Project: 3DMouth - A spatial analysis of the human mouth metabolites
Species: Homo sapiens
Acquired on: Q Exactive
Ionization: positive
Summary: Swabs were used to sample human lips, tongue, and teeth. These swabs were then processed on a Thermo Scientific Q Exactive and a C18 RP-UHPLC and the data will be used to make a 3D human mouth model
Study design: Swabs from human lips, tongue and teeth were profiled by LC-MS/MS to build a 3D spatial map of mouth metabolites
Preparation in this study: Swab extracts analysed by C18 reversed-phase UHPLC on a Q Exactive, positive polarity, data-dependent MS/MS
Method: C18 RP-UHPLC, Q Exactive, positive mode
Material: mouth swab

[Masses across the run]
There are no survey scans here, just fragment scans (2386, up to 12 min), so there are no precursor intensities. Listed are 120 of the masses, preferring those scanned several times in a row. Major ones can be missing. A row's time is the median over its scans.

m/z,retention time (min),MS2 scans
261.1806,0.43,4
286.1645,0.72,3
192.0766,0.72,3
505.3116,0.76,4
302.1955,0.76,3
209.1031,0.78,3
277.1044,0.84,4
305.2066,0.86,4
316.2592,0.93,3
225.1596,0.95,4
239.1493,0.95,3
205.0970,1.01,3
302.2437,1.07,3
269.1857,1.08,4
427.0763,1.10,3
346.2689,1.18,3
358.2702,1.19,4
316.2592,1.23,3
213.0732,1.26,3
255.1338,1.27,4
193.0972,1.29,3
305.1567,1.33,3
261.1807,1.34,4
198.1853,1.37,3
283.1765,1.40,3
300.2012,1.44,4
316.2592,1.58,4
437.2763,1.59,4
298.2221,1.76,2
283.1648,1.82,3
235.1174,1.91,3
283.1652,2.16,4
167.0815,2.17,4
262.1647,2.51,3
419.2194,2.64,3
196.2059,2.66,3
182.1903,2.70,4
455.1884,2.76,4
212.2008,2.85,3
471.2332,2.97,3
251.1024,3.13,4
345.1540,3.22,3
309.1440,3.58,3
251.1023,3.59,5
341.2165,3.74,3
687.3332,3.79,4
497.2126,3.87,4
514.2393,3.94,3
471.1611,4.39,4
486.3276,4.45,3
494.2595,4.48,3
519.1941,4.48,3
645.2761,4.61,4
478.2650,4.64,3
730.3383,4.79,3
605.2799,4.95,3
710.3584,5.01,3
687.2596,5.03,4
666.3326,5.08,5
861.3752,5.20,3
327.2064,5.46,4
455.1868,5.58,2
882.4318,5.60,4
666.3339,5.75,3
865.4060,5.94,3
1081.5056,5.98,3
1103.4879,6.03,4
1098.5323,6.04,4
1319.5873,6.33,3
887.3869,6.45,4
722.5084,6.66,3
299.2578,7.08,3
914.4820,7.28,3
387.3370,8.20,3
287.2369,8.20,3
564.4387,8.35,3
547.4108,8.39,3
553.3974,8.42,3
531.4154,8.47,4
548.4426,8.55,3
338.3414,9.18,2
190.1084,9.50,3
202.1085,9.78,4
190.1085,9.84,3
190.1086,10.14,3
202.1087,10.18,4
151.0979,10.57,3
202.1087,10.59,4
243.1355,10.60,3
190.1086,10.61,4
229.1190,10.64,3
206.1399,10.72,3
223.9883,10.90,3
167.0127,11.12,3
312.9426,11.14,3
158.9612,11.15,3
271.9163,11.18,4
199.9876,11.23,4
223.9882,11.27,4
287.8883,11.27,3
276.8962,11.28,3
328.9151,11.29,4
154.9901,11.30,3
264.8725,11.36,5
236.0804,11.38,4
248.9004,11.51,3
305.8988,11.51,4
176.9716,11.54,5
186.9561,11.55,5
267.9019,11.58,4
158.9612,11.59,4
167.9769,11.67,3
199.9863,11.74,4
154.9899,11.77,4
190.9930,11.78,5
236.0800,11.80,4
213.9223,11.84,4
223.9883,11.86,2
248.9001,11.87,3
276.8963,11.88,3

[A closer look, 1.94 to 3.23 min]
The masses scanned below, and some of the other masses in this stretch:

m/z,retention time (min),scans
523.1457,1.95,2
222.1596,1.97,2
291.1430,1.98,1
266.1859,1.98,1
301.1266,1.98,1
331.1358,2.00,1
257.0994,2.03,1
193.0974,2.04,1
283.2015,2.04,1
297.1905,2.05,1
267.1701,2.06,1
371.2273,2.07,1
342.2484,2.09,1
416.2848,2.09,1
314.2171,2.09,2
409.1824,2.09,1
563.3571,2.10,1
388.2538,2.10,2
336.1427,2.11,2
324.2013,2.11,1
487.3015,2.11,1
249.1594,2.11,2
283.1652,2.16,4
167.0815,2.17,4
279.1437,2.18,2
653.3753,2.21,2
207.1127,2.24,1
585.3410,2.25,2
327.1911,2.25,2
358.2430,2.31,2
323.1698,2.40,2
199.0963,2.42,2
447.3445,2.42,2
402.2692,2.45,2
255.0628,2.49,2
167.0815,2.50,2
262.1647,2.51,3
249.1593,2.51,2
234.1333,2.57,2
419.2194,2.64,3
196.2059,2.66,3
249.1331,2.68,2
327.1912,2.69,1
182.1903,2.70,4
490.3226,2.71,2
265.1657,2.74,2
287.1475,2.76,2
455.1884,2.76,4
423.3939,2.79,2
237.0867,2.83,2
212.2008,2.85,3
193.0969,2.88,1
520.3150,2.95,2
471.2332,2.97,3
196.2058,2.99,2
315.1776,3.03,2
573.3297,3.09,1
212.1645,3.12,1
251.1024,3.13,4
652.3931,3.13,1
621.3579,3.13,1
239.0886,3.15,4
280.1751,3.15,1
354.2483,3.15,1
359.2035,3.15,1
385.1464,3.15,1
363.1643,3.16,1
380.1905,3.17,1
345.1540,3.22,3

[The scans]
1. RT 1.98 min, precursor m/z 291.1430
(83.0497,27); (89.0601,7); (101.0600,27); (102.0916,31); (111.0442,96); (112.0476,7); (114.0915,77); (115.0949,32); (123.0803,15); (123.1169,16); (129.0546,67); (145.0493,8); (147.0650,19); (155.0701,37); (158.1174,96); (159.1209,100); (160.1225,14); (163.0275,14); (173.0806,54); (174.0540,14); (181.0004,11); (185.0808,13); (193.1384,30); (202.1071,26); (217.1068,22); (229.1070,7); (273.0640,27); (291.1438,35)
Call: Tentative composition C13H23O7+. A better scan would help confirm this.

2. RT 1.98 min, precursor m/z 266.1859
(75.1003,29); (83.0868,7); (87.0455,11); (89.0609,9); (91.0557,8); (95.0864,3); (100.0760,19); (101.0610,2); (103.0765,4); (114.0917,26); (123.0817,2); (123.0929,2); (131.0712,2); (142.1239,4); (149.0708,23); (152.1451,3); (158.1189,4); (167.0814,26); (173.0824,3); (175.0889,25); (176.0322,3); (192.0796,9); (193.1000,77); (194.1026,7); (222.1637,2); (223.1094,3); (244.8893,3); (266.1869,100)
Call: Composition C14H24N3O2+; not identified further. A better scan would help confirm this.

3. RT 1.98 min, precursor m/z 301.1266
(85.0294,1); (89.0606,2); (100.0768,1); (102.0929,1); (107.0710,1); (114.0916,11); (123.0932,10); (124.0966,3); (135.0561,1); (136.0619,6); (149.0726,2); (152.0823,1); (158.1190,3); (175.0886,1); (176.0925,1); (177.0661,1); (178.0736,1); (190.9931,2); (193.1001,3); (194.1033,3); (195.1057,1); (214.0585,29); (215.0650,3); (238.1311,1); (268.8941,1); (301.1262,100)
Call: Composition C12H22NaO7+; not identified further. Another ion of the same compound would help confirm this.

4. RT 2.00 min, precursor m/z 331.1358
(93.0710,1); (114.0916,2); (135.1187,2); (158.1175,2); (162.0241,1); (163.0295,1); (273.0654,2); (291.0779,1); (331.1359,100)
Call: Tentative composition C13H24NaO8+. Another ion of the same compound would help confirm this.

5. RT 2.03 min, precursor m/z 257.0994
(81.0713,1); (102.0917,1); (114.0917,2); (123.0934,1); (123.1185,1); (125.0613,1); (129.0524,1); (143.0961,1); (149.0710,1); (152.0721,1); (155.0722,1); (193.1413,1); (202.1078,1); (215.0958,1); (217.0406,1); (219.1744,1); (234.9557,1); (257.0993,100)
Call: Composition C10H18NaO6+; not identified further. Another ion of the same compound would help confirm this.

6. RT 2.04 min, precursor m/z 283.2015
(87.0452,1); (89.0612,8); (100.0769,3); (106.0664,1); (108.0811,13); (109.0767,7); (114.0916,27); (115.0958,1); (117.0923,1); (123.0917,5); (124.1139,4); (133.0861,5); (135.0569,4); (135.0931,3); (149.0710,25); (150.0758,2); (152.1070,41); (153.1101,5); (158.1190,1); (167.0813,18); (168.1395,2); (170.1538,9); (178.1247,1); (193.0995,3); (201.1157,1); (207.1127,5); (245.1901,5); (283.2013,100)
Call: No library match. Tentative formulas, best first: C15H27N2O3+, score 0.64. The first would be C15H26N2O3 as [M+H]+. If C15H27N2O3+: fragments: 170.1538 C10H20NO+, 168.1395 C10H18NO+, 167.0813 C8H11N2O2+, 152.1070 C9H14NO+, 149.0710 C8H9N2O+, 123.0917 C7H11N2+, 114.0916 C6H12NO+, 109.0767 C6H9N2+, 108.0811 C7H10N+, 100.0769 C5H10NO+.

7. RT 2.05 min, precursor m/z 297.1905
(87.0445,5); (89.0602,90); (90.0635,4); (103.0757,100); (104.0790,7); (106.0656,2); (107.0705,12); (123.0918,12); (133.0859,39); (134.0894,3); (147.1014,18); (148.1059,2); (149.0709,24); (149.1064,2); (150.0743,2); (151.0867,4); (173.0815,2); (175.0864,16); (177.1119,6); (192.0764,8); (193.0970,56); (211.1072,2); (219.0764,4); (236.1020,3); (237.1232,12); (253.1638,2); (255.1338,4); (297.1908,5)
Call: [M+H]+ of C13H28O7; a weak lead is hexaethylene glycol monomethyl ether, COCCOCCOCCOCCOCCOCCO or something close to it.
Ranked candidates for C13H28O7 [M+H]+: hexaethylene glycol monomethyl ether, COCCOCCOCCOCCOCCOCCO (0.39); other (0.61)
Peaks: 87.0445 C4H7O2+; 89.0602 C4H9O2+; 103.0757 C5H11O2+; 107.0705 C4H11O3+; 133.0859 C6H13O3+; 147.1014 C7H15O3+; 177.1119 C8H17O4+; 297.1908 C13H29O7+ (precursor)

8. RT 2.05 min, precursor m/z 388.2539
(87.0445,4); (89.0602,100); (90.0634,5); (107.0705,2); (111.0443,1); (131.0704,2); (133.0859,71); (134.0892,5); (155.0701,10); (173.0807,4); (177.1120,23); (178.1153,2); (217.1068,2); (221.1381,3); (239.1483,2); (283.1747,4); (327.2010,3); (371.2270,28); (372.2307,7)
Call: [M+NH4]+ of C16H34O9, probably Octaethylene glycol, OCCOCCOCCOCCOCCOCCOCCOCCO.
Ranked candidates for C16H34O9 [M+NH4]+: Octaethylene glycol, OCCOCCOCCOCCOCCOCCOCCOCCO (0.90); other (0.10)
Peaks: 89.0602 C4H9O2+ (*CCOCCO); 133.0859 C6H13O3+ (*CCOCCOCCO); 177.1120 C8H17O4+ (*CCOCCOCCOCCO); 371.2270 C16H35O9+ (NH3 lost)

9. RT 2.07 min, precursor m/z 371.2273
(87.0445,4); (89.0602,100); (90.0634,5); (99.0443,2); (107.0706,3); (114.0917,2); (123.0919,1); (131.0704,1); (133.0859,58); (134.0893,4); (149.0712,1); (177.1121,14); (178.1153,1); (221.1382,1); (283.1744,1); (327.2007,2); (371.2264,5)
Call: Comes out with scan 8, and together they fit one molecule, C16H34O9, as [M+NH4]+ there and [M+H]+ here. C16H34O9, seen as [M+H]+; assigned to Octaethylene glycol, OCCOCCOCCOCCOCCOCCOCCOCCO.
Ranked candidates for C16H34O9 [M+H]+: Octaethylene glycol, OCCOCCOCCOCCOCCOCCOCCOCCO (0.92); other (0.08)
Peaks: 87.0445 C4H7O2+; 89.0602 C4H9O2+ (*CCOCCO); 133.0859 C6H13O3+ (*CCOCCOCCO); 177.1121 C8H17O4+ (*CCOCCOCCOCCO); 371.2264 C16H35O9+ (precursor)

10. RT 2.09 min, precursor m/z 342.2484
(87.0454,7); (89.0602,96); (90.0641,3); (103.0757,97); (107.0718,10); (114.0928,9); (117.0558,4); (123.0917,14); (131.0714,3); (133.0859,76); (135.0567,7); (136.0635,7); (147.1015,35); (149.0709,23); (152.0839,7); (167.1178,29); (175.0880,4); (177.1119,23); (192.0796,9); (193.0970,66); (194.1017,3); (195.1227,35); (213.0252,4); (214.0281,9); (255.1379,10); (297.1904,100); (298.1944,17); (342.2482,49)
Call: C15H36NO7+; most likely C15H32O7 as [M+NH4]+. No structure assigned. A better scan would help confirm this.
Peaks: 89.0602 C4H9O2+; 103.0757 C5H11O2+; 133.0859 C6H13O3+; 147.1015 C7H15O3+; 177.1119 C8H17O4+; 195.1227 C8H19O5+; 297.1904 C13H29O7+ (C2H7N lost); 342.2482 C15H36NO7+ (precursor)

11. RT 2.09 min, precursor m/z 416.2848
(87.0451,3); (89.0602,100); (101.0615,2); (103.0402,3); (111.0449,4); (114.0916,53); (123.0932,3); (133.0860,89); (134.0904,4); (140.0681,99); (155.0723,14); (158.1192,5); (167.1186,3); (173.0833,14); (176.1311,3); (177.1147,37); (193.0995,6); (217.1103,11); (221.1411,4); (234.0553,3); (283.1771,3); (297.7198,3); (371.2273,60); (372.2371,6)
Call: Tentative composition C18H42NO9+. A better scan would help confirm this.
Peaks: 89.0602 C4H9O2+; 111.0449 C6H7O2+; 133.0860 C6H13O3+; 173.0833 C11H11NO+•; 177.1147 C11H15NO+•; 371.2273 C16H35O9+ (C2H7N lost)

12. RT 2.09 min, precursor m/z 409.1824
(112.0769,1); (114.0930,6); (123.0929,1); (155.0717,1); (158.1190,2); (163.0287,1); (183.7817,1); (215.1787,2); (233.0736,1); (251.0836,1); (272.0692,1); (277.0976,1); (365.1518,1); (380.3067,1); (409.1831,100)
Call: Elutes with scan 8, and the two masses fit one molecule, C16H34O9, as [M+NH4]+ there and [M+K]+ here. Going by this scan only: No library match. Formula: undetermined. Low-mass fragments fit 158.1190 C8H16NO2+, 123.0929 C7H11N2+, 112.0769 C6H10NO+.

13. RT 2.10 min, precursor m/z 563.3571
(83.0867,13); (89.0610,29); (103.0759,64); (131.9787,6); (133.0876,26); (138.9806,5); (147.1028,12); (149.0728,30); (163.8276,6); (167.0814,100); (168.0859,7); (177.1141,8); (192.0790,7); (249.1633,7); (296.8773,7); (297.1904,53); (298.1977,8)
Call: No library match. Formula: undetermined. Low-mass fragments fit 147.1028 C7H15O3+, 83.0867 C6H11+.

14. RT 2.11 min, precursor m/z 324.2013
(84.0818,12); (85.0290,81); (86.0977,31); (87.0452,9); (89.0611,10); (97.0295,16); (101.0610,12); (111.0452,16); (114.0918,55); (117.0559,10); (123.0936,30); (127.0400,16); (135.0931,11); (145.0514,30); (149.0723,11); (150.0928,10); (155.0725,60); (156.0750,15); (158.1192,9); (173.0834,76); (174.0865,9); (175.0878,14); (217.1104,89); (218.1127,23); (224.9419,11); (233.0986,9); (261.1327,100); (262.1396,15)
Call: Composition C14H30NO7+; not identified further. A better scan would help confirm this.
Peaks: 85.0290 C4H5O2+; 87.0452 C4H7O2+; 97.0295 C5H5O2+; 101.0610 C5H9O2+; 111.0452 C6H7O2+; 117.0559 C5H9O3+; 127.0400 C6H7O3+; 150.0928 C9H12NO+; 173.0834 C11H11NO+•; 261.1327 C12H21O6+

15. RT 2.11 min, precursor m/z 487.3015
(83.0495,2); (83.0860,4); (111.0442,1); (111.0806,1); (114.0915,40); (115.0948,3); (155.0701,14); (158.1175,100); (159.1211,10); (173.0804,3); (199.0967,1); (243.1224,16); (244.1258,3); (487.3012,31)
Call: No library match. Tentative formulas, best first: C24H43N2O8+, score 0.25.

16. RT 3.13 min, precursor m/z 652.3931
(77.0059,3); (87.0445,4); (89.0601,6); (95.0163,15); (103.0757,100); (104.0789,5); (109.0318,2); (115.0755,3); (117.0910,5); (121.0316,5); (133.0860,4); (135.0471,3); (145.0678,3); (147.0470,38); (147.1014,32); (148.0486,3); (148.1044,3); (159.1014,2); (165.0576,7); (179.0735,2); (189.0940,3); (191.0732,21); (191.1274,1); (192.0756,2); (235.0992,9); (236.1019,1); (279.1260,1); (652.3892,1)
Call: Tentative composition C28H62NO13S+.
Peaks: 87.0445 C4H7O2+; 89.0601 C4H9O2+; 95.0163 C2H7O2S+; 103.0757 C5H11O2+; 117.0910 C6H13O2+; 121.0316 C4H9O2S+; 147.0470 C6H11O2S+; 147.1014 C7H15O3+; 235.0992 C10H19O4S+; 652.3892 C28H62NO13S+ (precursor)

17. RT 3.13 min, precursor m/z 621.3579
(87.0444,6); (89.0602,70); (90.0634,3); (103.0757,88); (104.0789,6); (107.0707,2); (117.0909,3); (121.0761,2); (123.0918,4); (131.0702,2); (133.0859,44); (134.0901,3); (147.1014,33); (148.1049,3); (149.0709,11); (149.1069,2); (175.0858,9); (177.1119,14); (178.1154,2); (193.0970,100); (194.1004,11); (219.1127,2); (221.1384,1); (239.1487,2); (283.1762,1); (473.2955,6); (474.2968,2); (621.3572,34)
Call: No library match. Formula: undetermined. Low-mass fragments fit 89.0602 C4H9O2+, 87.0444 C4H7O2+.

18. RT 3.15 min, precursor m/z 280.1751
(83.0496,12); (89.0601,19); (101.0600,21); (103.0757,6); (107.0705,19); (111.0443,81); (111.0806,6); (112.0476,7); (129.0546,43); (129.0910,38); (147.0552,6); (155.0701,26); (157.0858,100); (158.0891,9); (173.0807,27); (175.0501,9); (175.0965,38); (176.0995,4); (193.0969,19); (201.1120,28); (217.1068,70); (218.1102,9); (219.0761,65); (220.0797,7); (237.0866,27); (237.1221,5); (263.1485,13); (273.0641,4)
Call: C12H26NO6+; most likely C12H22O6 as [M+NH4]+. No structure assigned.
Ranked candidates for C12H22O6 [M+NH4]+: CCOC(=O)CCCCC(=O)OCCOCCO (in silico) (0.18); other (0.82)
Peaks: 83.0496 C5H7O+; 89.0601 C4H9O2+; 101.0600 C5H9O2+; 103.0757 C5H11O2+; 107.0705 C4H11O3+; 111.0443 C6H7O2+; 111.0806 C7H11O+; 129.0546 C6H9O3+; 129.0910 C7H13O2+; 175.0965 C8H15O4+; 201.1120 C10H17O4+; 217.1068 C10H17O5+; 263.1485 C12H23O6+ (NH3 lost)

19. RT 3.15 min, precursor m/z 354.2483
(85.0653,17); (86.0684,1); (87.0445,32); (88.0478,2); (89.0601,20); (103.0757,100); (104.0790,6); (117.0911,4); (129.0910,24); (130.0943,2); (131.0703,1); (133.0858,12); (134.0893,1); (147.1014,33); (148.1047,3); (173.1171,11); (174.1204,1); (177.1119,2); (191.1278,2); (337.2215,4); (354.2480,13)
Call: C16H36NO7+; most likely C16H32O7 as [M+NH4]+. No structure assigned.
Peaks: 85.0653 C5H9O+; 87.0445 C4H7O2+; 89.0601 C4H9O2+; 103.0757 C5H11O2+; 129.0910 C7H13O2+; 133.0858 C6H13O3+; 147.1014 C7H15O3+; 173.1171 C9H17O3+; 337.2215 C16H33O7+ (NH3 lost); 354.2480 C16H36NO7+ (precursor)

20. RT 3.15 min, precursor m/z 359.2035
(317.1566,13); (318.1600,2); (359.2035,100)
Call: Appears at about the same time as scan 19, and the two masses fit one molecule, C16H32O7, as [M+NH4]+ there and [M+Na]+ here. That would make the ion C16H32NaO7+.
Ranked candidates for C16H32O7 [M+Na]+: C=CCOCCOCCOCCOCCOCCOCCOC (0.20); other (0.80)
Peaks: 317.1566 C13H26NaO7+ (C3H6 lost); 359.2035 C16H32NaO7+ (precursor)

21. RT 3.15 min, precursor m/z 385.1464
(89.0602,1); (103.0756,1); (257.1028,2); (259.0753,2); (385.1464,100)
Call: Tentatively O=C(O)CCCCC(=O)OCCOCCOC(=O)CCCCC(=O)O (C16H26O9, [M+Na]+). Likely class: Carboxylic acids and derivatives. Another ion of the same compound would help confirm this.
Peaks: 89.0602 C4H9O2+; 103.0756 C5H11O2+; 257.1028 C12H17O6+; 385.1464 C16H26NaO9+ (precursor)

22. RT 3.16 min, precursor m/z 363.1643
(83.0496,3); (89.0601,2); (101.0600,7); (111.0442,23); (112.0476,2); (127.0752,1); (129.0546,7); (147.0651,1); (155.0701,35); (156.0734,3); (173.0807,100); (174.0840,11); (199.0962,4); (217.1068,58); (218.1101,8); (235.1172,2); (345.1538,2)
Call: Comes out with scan 21, and together they fit one molecule, C16H26O9, as [M+Na]+ there and [M+H]+ here. Tentatively O=C(O)CCCCC(=O)OCCOCCOC(=O)CCCCC(=O)O (C16H26O9, [M+H]+).
Ranked candidates for C16H26O9 [M+H]+: O=C(O)CCCCC(=O)OCCOCCOC(=O)CCCCC(=O)O (0.57); other (0.43)
Peaks: 101.0600 C5H9O2+; 111.0442 C6H7O2+; 129.0546 C6H9O3+; 173.0807 C8H13O4+; 217.1068 C10H17O5+

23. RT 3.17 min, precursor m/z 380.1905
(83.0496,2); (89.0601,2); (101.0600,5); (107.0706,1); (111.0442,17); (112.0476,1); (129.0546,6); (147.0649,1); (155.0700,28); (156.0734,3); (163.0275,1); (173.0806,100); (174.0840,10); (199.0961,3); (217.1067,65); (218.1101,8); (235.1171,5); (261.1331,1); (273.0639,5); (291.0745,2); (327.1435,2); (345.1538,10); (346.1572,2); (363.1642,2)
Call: Comes out with scan 21, and together they fit one molecule, C16H26O9, as [M+Na]+ there and [M+NH4]+ here. [M+NH4]+ of C16H26O9, probably O=C(O)CCCCC(=O)OCCOCCOC(=O)CCCCC(=O)O.
Ranked candidates for C16H26O9 [M+NH4]+: O=C(O)CCCCC(=O)OCCOCCOC(=O)CCCCC(=O)O (0.78); other (0.22)
Peaks: 101.0600 C5H9O2+ (*CCCCC(=O)O); 111.0442 C6H7O2+; 129.0546 C6H9O3+ (*C(=O)CCCCC(=O)O); 173.0806 C8H13O4+ (*CCOC(=O)CCCCC(=O)O); 217.1067 C10H17O5+ (*CCOCCOC(=O)CCCCC(=O)O); 235.1171 C10H19O6+ (*OCCOCCOC(=O)CCCCC(=O)O); 345.1538 C16H25O8+ (H2O + NH3 lost)

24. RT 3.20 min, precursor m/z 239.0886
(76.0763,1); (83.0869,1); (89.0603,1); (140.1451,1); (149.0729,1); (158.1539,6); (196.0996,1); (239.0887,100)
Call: Composition C10H16NaO5+; not identified further. Another ion of the same compound would help confirm this.

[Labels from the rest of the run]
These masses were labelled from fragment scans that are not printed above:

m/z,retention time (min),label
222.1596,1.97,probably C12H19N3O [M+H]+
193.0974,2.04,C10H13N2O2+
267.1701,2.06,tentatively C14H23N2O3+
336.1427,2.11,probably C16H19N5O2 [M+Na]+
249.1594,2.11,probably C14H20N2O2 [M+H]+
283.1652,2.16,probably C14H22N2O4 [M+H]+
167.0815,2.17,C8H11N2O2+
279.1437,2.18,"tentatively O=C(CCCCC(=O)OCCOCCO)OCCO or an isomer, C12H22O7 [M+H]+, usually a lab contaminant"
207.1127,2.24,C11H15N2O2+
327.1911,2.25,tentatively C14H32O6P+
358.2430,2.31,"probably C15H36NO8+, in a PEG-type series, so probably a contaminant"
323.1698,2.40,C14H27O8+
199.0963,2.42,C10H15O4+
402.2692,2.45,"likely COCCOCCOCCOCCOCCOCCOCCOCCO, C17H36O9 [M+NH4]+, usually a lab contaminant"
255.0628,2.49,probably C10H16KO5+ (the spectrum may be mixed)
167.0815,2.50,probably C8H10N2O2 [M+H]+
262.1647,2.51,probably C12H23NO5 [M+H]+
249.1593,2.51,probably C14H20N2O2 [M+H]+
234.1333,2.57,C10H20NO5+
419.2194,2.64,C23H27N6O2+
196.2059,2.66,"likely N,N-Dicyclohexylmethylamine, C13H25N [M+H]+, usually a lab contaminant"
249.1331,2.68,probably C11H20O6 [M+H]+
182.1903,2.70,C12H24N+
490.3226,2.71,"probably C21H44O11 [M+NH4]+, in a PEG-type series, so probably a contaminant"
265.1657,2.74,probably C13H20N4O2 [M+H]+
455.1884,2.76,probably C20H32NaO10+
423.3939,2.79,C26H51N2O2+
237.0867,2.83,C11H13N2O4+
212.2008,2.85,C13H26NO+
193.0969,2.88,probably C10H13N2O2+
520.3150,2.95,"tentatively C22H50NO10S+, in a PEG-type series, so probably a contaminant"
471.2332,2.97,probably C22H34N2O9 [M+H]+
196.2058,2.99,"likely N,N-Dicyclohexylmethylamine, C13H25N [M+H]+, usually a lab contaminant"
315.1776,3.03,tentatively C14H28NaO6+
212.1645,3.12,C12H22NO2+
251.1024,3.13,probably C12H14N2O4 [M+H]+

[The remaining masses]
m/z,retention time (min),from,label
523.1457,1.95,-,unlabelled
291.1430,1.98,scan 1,tentatively C13H23O7+
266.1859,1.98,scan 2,probably C14H24N3O2+
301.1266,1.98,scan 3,probably C12H22NaO7+
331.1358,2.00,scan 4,tentatively C13H24NaO8+
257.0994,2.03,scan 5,probably C10H18NaO6+
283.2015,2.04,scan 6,unlabelled
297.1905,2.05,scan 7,"tentatively hexaethylene glycol monomethyl ether or an isomer, C13H28O7 [M+H]+, usually a lab contaminant"
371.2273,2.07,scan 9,"Octaethylene glycol, C16H34O9 [M+H]+, usually a lab contaminant"
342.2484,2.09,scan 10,probably C15H32O7 [M+NH4]+
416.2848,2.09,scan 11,tentatively C18H42NO9+
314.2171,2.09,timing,"probably [M+NH4]+ of the molecule that gives 297.1905 (tentatively hexaethylene glycol monomethyl ether or an isomer), usually a lab contaminant"
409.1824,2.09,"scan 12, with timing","probably [M+K]+ of the molecule that gives 371.2273 (Octaethylene glycol), usually a lab contaminant"
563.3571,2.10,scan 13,unlabelled
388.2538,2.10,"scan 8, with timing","probably [M+NH4]+ of the molecule that gives 371.2273 (Octaethylene glycol), usually a lab contaminant"
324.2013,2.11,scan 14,probably C14H30NO7+
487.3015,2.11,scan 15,unlabelled
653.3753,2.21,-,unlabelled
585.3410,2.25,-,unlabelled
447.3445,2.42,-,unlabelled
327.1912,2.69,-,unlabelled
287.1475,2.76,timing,probably [M+Na]+ of the molecule that gives 265.1657 (C13H20N4O2)
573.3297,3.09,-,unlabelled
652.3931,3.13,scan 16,"tentatively C28H62NO13S+, in a PEG-type series, so probably a contaminant"
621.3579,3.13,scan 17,unlabelled
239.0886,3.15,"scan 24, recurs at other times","probably C10H16NaO5+ (perhaps background, or a peak's tail)"
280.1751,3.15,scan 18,probably C12H22O6 [M+NH4]+
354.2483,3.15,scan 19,"probably C16H32O7 [M+NH4]+, in a PEG-type series, so probably a contaminant"
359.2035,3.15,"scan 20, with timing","probably [M+Na]+ of the molecule that gives 354.2483 (C16H32O7), in a PEG-type series, so probably a contaminant"
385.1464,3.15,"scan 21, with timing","probably [M+Na]+ of the molecule that gives 380.1905 (likely O=C(O)CCCCC(=O)OCCOCCOC(=O)CCCCC(=O)O), usually a lab contaminant"
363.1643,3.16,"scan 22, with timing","probably [M+H]+ of the molecule that gives 380.1905 (likely O=C(O)CCCCC(=O)OCCOCCOC(=O)CCCCC(=O)O), usually a lab contaminant"
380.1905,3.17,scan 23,"likely O=C(O)CCCCC(=O)OCCOCCOC(=O)CCCCC(=O)O, C16H26O9 [M+NH4]+, usually a lab contaminant"
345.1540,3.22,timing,"probably [M+H-H2O]+ of the molecule that gives 380.1905 (likely O=C(O)CCCCC(=O)OCCOCCOC(=O)CCCCC(=O)O), usually a lab contaminant"

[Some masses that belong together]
- At 2.05 min, 2 masses probably come from one molecule, tentatively hexaethylene glycol monomethyl ether or an isomer (C13H28O7), usually a lab contaminant: 297.1905 [M+H]+ and 314.2171 [M+NH4]+.
- At 2.07 min, 3 masses probably come from one molecule, Octaethylene glycol (C16H34O9), usually a lab contaminant: 371.2273 [M+H]+, 388.2538 [M+NH4]+ and 409.1824 [M+K]+.
- At 2.74 min, 2 masses probably come from one molecule, C13H20N4O2: 265.1657 [M+H]+ and 287.1475 [M+Na]+.
- At 3.15 min, 2 masses probably come from one molecule, C16H32O7, in a PEG-type series, so probably a contaminant: 354.2483 [M+NH4]+ and 359.2035 [M+Na]+.
- At 3.17 min, 4 masses probably come from one molecule, likely O=C(O)CCCCC(=O)OCCOCCOC(=O)CCCCC(=O)O (C16H26O9), usually a lab contaminant: 380.1905 [M+NH4]+, 363.1643 [M+H]+, 385.1464 [M+Na]+ and 345.1540 [M+H-H2O]+.